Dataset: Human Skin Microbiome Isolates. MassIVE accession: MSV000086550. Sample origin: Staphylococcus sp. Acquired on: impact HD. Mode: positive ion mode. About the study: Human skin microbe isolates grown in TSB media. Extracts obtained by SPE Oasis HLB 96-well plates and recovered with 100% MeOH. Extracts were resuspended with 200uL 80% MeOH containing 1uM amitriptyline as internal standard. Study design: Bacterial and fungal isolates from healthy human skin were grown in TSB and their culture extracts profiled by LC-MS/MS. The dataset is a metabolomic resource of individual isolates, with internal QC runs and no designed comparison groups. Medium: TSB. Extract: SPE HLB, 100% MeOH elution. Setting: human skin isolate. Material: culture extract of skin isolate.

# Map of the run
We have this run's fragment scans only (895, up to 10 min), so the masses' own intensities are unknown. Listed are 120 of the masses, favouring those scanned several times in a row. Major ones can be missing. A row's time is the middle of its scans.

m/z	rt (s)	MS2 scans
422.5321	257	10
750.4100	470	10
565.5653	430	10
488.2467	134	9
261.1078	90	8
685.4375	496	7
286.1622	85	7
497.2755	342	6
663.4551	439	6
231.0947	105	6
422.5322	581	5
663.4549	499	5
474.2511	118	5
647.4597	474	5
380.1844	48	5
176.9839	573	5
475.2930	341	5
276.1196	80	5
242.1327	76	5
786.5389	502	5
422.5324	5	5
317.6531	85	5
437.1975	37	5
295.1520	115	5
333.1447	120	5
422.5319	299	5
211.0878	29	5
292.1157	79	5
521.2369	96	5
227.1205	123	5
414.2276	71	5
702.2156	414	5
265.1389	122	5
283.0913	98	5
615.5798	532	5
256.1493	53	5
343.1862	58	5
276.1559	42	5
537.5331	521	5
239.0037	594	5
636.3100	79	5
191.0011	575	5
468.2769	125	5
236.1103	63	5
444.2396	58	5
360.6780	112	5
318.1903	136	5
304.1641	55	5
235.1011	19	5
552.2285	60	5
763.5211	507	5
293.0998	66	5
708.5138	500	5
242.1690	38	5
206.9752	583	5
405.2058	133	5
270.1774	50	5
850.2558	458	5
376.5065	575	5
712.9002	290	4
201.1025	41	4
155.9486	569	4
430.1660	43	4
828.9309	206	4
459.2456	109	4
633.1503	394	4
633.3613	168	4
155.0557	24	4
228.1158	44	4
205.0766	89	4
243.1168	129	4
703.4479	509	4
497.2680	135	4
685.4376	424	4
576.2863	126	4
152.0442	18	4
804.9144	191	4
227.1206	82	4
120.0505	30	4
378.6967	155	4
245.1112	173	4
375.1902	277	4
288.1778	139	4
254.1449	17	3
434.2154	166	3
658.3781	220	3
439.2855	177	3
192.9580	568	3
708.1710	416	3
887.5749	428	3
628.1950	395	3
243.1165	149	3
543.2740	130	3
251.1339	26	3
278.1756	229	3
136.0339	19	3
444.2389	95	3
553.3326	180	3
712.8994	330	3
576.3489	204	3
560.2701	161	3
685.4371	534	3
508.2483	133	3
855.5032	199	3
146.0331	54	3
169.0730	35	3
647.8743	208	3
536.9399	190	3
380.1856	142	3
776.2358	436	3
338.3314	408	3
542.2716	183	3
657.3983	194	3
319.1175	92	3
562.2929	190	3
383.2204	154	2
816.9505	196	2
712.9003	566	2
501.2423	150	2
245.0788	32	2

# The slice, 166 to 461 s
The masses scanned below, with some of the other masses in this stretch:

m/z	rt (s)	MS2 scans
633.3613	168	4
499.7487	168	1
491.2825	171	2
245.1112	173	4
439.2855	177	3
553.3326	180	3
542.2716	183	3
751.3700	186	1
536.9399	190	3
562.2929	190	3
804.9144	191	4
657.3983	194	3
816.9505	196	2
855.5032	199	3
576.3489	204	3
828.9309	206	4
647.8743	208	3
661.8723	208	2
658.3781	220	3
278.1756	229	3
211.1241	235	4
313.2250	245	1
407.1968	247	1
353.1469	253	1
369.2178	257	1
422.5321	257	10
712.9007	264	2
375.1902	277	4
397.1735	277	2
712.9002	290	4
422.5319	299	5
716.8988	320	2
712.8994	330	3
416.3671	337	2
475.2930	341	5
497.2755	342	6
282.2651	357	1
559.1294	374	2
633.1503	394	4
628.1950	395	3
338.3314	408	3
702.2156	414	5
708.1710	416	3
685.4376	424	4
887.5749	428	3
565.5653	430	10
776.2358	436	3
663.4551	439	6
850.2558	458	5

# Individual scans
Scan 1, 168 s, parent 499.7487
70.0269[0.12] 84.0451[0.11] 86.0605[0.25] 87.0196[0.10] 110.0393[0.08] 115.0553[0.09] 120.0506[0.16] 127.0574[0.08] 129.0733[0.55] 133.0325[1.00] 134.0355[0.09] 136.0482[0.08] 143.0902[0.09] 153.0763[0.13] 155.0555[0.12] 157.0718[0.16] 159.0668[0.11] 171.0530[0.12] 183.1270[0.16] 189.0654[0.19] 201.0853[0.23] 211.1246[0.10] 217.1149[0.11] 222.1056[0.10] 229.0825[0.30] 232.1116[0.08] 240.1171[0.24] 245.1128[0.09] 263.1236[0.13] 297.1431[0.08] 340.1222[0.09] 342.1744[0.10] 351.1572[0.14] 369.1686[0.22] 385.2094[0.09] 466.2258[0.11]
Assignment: Low-mass fragments fit 159.0668 C8H7N4+, 86.0605 C4H8NO+. No confident formula. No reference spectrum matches.

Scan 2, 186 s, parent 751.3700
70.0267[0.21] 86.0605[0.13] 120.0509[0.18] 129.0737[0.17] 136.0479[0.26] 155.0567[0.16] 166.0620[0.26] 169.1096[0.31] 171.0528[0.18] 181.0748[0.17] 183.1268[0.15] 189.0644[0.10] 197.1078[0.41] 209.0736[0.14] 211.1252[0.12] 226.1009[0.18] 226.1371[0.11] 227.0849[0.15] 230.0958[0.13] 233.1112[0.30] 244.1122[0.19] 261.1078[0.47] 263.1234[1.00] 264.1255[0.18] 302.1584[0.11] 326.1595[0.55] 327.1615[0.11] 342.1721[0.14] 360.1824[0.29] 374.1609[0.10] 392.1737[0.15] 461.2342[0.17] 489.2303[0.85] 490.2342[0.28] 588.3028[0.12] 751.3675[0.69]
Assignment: Low-mass fragments fit 86.0605 C4H8NO+. Tentative formulas, best first: C42H56N4NaO3S2+, score 0.14. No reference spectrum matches.

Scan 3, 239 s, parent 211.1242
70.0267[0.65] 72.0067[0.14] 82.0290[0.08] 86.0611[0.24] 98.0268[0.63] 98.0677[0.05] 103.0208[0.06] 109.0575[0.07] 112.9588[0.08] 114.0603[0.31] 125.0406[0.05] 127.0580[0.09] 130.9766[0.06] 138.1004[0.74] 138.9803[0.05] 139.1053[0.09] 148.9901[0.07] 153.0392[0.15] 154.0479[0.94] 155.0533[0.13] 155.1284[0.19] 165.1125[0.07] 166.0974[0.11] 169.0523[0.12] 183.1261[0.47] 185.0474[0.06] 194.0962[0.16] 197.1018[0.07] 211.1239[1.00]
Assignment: Neutral losses: NH3 to 194.0962. No confident formula. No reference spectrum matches.

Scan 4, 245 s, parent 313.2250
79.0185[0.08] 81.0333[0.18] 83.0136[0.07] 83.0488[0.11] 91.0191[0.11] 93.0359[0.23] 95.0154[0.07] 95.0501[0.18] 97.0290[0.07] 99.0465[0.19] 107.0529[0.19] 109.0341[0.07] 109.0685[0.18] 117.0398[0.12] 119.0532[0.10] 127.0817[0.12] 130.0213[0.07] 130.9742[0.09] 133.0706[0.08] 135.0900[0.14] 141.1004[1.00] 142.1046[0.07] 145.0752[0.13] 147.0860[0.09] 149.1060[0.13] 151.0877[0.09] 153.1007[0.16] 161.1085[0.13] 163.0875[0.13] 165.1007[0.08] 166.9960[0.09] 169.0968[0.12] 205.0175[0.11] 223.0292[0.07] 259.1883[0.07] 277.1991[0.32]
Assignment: Low-mass fragments fit 169.0968 C8H13N2O2+, 83.0488 C5H7O+, 81.0333 C5H5O+. No confident formula. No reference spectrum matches.

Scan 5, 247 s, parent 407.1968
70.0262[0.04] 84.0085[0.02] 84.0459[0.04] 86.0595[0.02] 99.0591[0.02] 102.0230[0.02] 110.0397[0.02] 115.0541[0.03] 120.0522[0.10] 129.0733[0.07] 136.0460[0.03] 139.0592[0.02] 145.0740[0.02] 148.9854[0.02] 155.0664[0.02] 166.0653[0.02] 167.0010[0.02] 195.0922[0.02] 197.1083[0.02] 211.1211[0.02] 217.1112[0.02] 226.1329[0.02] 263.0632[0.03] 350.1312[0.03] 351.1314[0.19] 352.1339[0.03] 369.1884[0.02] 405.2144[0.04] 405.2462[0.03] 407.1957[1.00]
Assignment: Low-mass fragments fit 115.0541 C9H7+, 86.0595 C4H8NO+, 84.0085 C3H2NO2+. No confident formula. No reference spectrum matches.

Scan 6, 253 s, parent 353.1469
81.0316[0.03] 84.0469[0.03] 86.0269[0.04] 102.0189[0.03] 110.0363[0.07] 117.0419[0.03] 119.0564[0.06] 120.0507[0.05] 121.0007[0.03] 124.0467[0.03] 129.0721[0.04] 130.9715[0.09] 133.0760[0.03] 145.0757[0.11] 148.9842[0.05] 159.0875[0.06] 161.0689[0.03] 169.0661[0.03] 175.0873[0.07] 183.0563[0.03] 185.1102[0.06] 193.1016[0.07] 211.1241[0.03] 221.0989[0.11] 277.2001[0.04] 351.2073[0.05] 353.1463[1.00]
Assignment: Best ion formula, uncertain: C18H22N2NaO4+. A better scan would help confirm this.

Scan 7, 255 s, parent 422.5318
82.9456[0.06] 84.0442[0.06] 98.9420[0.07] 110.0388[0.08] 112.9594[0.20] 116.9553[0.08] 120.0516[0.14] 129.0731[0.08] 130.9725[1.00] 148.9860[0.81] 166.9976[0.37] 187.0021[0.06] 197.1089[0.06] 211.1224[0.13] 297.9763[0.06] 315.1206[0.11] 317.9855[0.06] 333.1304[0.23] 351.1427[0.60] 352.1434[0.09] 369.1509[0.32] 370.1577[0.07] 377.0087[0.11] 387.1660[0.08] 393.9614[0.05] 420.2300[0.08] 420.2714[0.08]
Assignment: Likely inorganic or metal-containing ion. A better scan would help confirm this.

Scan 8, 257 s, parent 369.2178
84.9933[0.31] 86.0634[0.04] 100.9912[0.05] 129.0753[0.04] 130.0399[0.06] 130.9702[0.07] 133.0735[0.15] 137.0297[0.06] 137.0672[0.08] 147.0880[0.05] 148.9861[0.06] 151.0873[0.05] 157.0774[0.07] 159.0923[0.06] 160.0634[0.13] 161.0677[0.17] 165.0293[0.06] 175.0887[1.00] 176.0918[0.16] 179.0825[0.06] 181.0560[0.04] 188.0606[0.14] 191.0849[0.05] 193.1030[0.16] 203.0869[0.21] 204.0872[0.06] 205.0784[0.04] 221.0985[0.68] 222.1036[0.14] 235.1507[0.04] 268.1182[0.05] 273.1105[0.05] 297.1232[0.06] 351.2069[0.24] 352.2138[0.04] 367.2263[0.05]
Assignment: Neutral losses: H2O to 351.2069. Low-mass fragments fit 130.0399 C7H4N3+. No confident formula. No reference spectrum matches.

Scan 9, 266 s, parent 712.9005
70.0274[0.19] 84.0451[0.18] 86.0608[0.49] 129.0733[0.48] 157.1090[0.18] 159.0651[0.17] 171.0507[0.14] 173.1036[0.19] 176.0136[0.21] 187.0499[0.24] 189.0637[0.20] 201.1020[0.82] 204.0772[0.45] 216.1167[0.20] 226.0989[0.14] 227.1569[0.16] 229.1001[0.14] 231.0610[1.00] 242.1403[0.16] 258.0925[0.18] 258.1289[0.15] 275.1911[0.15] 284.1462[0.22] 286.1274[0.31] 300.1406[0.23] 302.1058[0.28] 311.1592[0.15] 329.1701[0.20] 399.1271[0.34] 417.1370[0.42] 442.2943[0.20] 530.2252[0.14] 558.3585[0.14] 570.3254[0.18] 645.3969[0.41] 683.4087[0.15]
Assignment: Low-mass fragments fit 173.1036 C6H13N4O2+, 159.0651 C7H11O4+. No confident formula. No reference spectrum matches.

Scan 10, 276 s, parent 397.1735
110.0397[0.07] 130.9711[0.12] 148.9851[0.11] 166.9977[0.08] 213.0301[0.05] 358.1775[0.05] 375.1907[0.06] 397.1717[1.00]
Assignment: Best ion formula, uncertain: C20H26N2NaO5+. A better scan would help confirm this.

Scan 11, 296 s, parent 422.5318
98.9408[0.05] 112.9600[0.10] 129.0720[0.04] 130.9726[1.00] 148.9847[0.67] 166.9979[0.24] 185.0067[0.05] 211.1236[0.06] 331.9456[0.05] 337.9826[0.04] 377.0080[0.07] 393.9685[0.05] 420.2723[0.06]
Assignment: Likely inorganic or metal-containing ion.

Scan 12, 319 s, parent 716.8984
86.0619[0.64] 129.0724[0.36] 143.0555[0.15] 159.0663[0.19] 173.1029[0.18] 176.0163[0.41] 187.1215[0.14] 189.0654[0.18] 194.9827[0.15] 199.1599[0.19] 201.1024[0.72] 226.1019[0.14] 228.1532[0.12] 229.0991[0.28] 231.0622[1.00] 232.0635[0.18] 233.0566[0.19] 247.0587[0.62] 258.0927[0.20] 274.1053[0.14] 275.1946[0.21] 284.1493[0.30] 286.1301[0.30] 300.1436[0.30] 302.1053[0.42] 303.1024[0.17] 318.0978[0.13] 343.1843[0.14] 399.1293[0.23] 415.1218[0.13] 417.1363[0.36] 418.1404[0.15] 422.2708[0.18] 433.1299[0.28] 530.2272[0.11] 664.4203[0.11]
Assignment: Low-mass fragments fit 173.1029 C6H13N4O2+, 159.0663 C8H7N4+. No confident formula. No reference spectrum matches.

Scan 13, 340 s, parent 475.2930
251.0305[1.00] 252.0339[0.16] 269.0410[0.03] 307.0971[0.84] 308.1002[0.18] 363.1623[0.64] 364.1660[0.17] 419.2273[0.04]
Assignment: Best ion formula, uncertain: C26H35N8O+. This ion alone may not settle the call. Much of the strong signal is not assigned to this ion.

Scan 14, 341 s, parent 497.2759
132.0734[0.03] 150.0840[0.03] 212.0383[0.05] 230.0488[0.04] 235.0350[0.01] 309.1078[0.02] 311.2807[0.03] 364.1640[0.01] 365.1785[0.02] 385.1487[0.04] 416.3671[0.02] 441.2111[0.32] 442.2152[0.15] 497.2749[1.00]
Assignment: Best ion formula, uncertain: C26H34N8NaO+. A better scan would help confirm this.
Annotated peaks:
m/z 497.2749 C26H34N8NaO+ precursor
m/z 441.2111 C22H26N8NaO+
m/z 385.1487 C18H18N8NaO+

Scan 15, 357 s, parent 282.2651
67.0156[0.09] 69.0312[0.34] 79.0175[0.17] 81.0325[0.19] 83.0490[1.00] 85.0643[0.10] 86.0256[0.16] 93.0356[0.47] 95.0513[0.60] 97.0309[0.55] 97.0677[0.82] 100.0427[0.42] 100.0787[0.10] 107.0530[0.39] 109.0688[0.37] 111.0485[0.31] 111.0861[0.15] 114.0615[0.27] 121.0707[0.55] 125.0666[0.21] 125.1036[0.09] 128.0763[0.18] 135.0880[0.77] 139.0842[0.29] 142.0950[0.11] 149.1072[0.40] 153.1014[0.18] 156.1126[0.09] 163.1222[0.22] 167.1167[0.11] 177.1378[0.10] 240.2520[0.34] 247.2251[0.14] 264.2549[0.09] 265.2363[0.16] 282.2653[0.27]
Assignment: Low-mass fragments fit 79.0175 C5H3O+. No confident formula. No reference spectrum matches.

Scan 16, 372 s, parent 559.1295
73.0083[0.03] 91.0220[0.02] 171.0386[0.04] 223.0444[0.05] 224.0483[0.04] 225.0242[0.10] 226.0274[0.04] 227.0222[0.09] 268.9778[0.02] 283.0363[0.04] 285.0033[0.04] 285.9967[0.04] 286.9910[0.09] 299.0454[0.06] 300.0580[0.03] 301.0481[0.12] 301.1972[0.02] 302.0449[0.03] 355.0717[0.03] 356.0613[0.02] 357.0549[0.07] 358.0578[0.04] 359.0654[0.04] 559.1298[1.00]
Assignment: Best ion formula, uncertain: C26H25ClN6NaO3S+. A better scan would help confirm this.
Ranked candidates for C26H25ClN6O3S [M+Na]+:
N#CCCN(C1CCCC1)S(=O)(=O)c1ccc(Nc2ncc3c(n2)-c2ccc(Cl)cc2NC(=O)C3)cc1: 0.08
[C-]#[N+]CCN(C1CCCC1)S(=O)(=O)c1ccc(Nc2ncc3c(n2)-c2ccc(Cl)cc2NC(=O)C3)cc1: 0.03
none of these: 0.89
Annotated peaks:
m/z 559.1298 C26H25ClN6NaO3S+ precursor
m/z 356.0613 C18H15ClN3OS+
m/z 285.0033 C12H7ClN2NaO3+
m/z 268.9778 C10H6ClN2O3S+
m/z 225.0242 C10H10ClN2S+
m/z 91.0220 C3H7OS+

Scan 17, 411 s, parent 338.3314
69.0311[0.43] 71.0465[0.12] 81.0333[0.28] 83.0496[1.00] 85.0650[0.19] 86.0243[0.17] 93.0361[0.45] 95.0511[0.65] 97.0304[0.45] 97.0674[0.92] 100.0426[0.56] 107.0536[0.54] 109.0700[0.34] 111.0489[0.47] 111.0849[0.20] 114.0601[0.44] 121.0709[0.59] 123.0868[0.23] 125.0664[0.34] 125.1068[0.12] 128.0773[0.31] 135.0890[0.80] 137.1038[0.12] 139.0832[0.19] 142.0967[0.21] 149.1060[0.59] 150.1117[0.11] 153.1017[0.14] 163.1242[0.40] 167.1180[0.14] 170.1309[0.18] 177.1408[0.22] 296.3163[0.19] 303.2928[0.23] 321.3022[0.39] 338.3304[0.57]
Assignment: Neutral losses: H2O + NH3 to 303.2928. Low-mass fragments fit 125.1068 C7H13N2+, 85.0650 C5H9O+, 83.0496 C5H7O+, 81.0333 C5H5O+. No confident formula. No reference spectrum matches.

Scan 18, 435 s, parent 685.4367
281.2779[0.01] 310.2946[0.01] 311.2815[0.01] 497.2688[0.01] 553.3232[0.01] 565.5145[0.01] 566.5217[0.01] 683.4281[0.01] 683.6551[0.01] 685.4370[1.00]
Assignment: Best ion formula, uncertain: C37H67O7P2+. A better scan would help confirm this.

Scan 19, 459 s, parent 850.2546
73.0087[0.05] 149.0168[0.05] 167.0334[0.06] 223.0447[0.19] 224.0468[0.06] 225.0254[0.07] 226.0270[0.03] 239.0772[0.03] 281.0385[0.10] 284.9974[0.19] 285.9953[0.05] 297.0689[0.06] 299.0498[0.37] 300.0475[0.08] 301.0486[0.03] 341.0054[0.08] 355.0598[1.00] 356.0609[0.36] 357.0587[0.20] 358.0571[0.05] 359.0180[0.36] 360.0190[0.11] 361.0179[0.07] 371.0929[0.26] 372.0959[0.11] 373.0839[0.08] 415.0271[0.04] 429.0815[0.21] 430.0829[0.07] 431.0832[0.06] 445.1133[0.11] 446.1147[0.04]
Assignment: Best ion formula, uncertain: C42H44NO18+. This ion alone may not settle the call.
Annotated peaks:
m/z 445.1133 C22H21O10+
m/z 429.0815 C21H17O10+
m/z 361.0179 C16H9O10+
m/z 223.0447 C7H11O8+
m/z 167.0334 C8H7O4+

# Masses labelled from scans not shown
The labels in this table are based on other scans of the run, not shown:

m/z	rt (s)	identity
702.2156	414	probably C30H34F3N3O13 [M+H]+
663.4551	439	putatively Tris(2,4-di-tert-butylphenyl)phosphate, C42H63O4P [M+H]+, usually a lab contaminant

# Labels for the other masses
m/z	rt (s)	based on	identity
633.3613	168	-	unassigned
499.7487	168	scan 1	unassigned
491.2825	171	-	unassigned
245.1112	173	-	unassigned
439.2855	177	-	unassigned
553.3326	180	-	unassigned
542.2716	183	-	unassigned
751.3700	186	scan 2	unassigned
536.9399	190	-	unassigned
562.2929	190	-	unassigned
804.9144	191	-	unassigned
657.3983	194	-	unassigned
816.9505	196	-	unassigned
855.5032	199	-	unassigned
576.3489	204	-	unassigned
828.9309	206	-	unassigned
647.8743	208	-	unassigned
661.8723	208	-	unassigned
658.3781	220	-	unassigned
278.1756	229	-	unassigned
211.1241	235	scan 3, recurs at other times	unassigned (perhaps background, or a peak's tail)
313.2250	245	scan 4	unassigned
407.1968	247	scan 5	unassigned
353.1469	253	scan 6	tentatively C18H22N2NaO4+
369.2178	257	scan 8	unassigned
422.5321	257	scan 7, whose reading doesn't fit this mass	unassigned
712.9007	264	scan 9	unassigned
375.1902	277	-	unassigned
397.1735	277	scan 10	tentatively C20H26N2NaO5+
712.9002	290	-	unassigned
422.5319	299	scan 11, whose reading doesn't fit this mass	unassigned
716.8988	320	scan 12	unassigned
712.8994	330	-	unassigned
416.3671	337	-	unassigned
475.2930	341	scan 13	tentatively C26H35N8O+ (the spectrum may be mixed)
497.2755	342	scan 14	tentatively C26H34N8NaO+
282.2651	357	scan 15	unassigned
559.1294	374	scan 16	tentatively C26H25ClN6NaO3S+
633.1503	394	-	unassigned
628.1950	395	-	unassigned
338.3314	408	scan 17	unassigned
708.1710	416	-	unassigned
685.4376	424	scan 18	tentatively C37H67O7P2+
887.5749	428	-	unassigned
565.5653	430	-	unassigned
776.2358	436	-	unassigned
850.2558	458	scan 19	tentatively C42H44NO18+